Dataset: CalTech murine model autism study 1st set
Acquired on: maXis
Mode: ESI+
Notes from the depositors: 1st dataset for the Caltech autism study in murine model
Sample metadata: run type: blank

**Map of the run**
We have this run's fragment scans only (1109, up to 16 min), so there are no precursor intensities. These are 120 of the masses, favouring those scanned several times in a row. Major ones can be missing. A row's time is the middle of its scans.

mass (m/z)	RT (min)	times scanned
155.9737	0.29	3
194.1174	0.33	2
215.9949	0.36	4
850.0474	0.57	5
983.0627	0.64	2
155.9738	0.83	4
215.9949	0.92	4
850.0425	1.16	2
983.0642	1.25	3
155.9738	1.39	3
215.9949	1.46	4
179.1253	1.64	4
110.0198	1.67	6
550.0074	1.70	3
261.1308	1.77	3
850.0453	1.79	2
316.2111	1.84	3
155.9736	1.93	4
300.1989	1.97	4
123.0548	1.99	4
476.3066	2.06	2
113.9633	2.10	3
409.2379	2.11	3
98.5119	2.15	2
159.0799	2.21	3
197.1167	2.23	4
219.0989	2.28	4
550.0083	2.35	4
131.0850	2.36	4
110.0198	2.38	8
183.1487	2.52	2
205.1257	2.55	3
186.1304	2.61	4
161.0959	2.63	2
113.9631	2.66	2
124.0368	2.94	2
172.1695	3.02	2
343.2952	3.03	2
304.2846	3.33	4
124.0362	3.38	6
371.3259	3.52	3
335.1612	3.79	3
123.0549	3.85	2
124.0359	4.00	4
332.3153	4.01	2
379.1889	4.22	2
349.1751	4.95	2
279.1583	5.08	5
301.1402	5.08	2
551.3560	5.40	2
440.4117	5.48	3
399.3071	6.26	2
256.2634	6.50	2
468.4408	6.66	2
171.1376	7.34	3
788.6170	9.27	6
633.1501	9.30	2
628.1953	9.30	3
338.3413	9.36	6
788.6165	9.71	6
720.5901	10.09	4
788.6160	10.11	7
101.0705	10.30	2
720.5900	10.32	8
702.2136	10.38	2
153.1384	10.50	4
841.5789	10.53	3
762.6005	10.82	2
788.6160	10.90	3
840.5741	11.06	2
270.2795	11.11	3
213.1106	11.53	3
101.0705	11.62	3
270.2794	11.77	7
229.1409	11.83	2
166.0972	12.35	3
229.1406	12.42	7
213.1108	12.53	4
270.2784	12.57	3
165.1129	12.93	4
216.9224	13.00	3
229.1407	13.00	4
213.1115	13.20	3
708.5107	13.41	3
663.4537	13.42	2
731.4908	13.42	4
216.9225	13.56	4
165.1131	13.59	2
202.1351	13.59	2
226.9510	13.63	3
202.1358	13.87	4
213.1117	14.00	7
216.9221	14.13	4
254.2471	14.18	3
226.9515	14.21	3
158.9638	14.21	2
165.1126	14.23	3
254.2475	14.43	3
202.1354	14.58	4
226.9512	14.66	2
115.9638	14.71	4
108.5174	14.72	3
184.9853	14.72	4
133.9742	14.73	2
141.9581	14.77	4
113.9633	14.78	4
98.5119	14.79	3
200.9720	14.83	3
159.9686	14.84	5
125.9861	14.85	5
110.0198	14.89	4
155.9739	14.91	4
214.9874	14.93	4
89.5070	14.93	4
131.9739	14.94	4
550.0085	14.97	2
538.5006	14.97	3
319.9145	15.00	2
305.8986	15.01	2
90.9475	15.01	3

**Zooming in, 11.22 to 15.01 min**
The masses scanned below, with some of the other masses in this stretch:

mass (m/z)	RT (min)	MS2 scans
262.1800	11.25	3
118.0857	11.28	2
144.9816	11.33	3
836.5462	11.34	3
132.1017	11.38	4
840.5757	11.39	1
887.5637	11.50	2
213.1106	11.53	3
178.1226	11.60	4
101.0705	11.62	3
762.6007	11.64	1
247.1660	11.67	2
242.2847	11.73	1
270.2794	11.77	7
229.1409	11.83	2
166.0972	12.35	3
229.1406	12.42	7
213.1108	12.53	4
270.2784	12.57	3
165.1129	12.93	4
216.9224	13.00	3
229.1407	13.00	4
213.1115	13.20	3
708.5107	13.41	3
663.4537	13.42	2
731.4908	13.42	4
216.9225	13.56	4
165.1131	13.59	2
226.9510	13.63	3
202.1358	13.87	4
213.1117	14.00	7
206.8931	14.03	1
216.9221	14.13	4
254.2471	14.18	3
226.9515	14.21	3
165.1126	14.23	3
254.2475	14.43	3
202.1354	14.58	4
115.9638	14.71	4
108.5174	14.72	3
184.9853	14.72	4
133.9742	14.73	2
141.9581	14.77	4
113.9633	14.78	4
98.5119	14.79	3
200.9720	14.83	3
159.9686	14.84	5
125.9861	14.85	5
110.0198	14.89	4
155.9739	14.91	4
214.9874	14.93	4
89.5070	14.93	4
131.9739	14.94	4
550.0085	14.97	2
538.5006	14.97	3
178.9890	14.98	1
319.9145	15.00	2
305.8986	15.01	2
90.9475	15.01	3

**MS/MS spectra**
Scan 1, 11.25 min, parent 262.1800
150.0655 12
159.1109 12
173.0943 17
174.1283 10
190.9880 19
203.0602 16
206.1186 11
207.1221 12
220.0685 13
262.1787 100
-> Tentative composition C16H24NO2+.

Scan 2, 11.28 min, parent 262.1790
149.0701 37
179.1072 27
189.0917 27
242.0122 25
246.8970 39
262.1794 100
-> Tentative composition C16H24NO2+. A better scan would help confirm this.

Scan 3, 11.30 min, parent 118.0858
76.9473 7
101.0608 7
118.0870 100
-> Tentative composition C5H12NO2+. A better scan would help confirm this.

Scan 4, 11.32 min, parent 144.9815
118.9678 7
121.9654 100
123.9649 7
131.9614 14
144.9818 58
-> Reads as inorganic or metal-containing ion. A better scan would help confirm this.

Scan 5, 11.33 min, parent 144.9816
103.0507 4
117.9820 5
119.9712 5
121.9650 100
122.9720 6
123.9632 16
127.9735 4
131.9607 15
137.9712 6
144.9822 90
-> Reads as inorganic or metal-containing ion.

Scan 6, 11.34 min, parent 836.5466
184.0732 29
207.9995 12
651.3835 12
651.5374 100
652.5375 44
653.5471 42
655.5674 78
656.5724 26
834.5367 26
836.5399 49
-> Tentative composition C46H79NO10P+. Likely class: Glycerophospholipids.
Annotated peaks:
- 184.0732: C5H15NO4P+
- 207.9995: C5H7NO6P+
- 651.3835: C35H58NO8P+•
- 653.5471: C43H73O4+
- 655.5674: C43H75O4+
- 836.5399: precursor

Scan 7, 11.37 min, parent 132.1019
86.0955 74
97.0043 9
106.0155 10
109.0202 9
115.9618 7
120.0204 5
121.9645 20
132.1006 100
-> [M+H]+ of C6H13NO2; a weak lead is Leucine, CC(C)CC(N)C(=O)O or something close to it. Likely class: Carboxylic acids and derivatives.
Annotated peaks:
- 86.0955: C5H12N+ (CH2O2 lost)
- 132.1006: precursor

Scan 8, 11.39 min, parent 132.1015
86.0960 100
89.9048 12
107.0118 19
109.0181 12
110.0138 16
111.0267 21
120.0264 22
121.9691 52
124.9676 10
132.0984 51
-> Losses from the precursor: CH2O2 to 86.0960.

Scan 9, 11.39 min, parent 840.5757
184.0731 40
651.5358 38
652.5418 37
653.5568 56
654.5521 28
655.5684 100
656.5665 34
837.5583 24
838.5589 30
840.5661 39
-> Probably PS 40:4, C46H82NO10P, as [M+H]+.
Annotated peaks:
- 184.0731: C5H15NO4P+
- 652.5418: C39H75NO4P+
- 654.5521: C39H77NO4P+
- 655.5684: C43H75O4+
- 840.5661: precursor

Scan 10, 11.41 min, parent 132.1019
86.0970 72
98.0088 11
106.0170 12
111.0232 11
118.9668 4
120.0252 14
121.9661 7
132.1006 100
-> Ion C6H14NO2+, likely [M+H]+ of C6H13NO2; structure open. Likely class: Carboxylic acids and derivatives. A better scan would help confirm this.
Chance of each structure for C6H13NO2 [M+H]+:
- Leucine, CC(C)CC(N)C(=O)O (16%)
- Isoleucine, CCC(C)C(N)C(=O)O (3%)
- something else (81%)
Annotated peaks:
- 86.0970: C5H12N+ (CH2O2 lost)
- 132.1006: precursor

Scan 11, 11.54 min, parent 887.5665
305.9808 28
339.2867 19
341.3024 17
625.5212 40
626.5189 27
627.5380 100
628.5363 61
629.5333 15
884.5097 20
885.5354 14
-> Tentative composition C47H84O13P+. Likely class: Glycerophospholipids.
Annotated peaks:
- 339.2867: C21H39O3+
- 341.3024: C21H41O3+
- 625.5212: C41H69O4+
- 629.5333: C37H73O7+

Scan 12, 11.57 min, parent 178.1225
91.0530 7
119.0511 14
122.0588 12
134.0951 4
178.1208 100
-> Ion C11H16NO+, likely [M+H]+ of C11H15NO; structure open.
Chance of each structure for C11H17NO2 [M+H-H2O]+:
- 4-[1-hydroxy-2-(propylamino)ethyl]phenol, CCCNCC(O)c1ccc(O)cc1 (18%)
- something else (82%)
Annotated peaks:
- 91.0530: C7H7+ (C4H9NO lost)
- 122.0588: C7H8NO+ (C4H8 lost)
- 134.0951: C9H12N+ (C2H4O lost)
- 178.1208: precursor

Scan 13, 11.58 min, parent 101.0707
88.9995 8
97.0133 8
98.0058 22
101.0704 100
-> Tentative composition C4H9N2O+. A better scan would help confirm this.

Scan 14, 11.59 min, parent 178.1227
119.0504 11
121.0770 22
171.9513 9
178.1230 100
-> Tentative composition C11H16NO+. A better scan would help confirm this.

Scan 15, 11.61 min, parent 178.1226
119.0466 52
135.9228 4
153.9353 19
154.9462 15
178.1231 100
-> Tentative composition C11H16NO+.

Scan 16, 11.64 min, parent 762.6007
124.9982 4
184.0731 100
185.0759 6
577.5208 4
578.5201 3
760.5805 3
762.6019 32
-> Level 3: PC 34:0 | C42H84NO8P | [M+H]+.
Annotated peaks:
- 124.9982: C2H6O4P+
- 184.0731: C5H15NO4P+
- 762.6019: precursor

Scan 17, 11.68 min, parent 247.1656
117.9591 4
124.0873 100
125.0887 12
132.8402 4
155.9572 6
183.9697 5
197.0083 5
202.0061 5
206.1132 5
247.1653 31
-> Tentative composition C12H19N6+. A better scan would help confirm this.
Annotated peaks:
- 124.0873: C6H10N3+
- 247.1653: precursor

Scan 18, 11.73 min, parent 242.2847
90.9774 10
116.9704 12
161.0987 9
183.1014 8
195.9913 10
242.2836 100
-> Tentative composition C16H36N+. A better scan would help confirm this.

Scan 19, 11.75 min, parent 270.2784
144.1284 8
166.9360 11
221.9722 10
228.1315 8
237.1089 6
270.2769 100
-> Tentative composition C17H36NO+.

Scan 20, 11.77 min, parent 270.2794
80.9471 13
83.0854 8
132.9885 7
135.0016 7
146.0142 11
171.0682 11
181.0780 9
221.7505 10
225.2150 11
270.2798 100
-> Tentative composition C17H36NO+. A better scan would help confirm this.

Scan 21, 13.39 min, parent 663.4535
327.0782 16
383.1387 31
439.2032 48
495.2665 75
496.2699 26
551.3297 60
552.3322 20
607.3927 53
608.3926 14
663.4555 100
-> [M+H]+ of Tris(2,4-di-tert-butylphenyl)phosphate (C42H63O4P); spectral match. CC(C)(C)c1ccc(OP(=O)(Oc2ccc(C(C)(C)C)cc2C(C)(C)C)Oc2ccc(C(C)(C)C)cc2C(C)(C)C)c(C(C)(C)C)c1 A positional isomer or stereoisomer could give the same spectrum.
Annotated peaks:
- 383.1387: C22H24O4P+
- 439.2032: C26H32O4P+
- 495.2665: C30H40O4P+
- 551.3297: C34H48O4P+
- 607.3927: C38H56O4P+ (C4H8 lost)
- 608.3926: C38H57O4P+•
- 663.4555: precursor

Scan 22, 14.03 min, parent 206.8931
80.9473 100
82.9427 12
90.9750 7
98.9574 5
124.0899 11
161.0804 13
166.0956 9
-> Reads as salt cluster ion (CHO2Cl2Na4+). A better scan would help confirm this.

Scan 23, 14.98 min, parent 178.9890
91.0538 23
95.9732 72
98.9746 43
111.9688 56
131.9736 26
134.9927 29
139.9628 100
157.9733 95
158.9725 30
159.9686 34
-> No confident match or formula.

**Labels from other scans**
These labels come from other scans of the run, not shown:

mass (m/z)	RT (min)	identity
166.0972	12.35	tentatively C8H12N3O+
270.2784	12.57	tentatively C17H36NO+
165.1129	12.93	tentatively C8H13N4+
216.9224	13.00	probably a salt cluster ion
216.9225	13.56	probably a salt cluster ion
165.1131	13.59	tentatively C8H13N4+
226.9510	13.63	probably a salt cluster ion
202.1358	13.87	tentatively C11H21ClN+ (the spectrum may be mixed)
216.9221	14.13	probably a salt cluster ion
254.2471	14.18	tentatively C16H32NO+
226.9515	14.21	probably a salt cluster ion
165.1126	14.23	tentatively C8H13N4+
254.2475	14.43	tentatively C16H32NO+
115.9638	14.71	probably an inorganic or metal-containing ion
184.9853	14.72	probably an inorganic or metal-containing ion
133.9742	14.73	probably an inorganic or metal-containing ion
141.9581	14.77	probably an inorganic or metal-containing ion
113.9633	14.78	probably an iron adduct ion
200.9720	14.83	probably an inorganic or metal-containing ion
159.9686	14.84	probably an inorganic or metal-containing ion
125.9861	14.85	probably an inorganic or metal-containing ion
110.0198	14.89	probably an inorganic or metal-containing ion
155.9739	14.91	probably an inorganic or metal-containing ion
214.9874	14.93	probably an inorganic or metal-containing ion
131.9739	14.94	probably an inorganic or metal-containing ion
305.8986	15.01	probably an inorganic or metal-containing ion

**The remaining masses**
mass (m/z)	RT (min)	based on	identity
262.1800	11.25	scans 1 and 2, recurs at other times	tentatively C16H24NO2+ (perhaps background, or a peak's tail)
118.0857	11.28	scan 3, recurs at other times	tentatively C5H12NO2+ (perhaps background, or a peak's tail)
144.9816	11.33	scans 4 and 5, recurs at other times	probably an inorganic or metal-containing ion (perhaps background, or a peak's tail)
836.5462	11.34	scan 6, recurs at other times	tentatively C46H79NO10P+ (perhaps background, or a peak's tail)
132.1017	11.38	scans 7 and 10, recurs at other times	tentatively Leucine or an isomer, C6H13NO2 [M+H]+ (perhaps background, or a peak's tail)
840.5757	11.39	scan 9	likely PS 40:4, C46H82NO10P [M+H]+
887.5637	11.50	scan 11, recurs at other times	tentatively C47H84O13P+ (perhaps background, or a peak's tail)
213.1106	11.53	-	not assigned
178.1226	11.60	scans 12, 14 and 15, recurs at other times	probably C11H15NO [M+H]+ (perhaps background, or a peak's tail)
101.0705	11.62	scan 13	tentatively C4H9N2O+
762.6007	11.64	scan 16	PC 34:0, C42H84NO8P [M+H]+
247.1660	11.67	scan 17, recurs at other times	tentatively C12H19N6+ (perhaps background, or a peak's tail)
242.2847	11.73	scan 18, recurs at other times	tentatively C16H36N+ (perhaps background, or a peak's tail)
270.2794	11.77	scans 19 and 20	tentatively C17H36NO+
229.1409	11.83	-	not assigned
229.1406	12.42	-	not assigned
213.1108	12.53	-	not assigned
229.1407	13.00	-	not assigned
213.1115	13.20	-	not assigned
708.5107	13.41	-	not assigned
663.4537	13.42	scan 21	putatively Tris(2,4-di-tert-butylphenyl)phosphate, C42H63O4P [M+H]+, usually a lab contaminant
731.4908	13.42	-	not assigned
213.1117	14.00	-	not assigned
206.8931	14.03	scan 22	probably a salt cluster ion
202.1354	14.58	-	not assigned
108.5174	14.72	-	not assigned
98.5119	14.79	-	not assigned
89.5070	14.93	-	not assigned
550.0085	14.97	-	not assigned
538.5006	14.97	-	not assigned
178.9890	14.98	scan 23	not assigned
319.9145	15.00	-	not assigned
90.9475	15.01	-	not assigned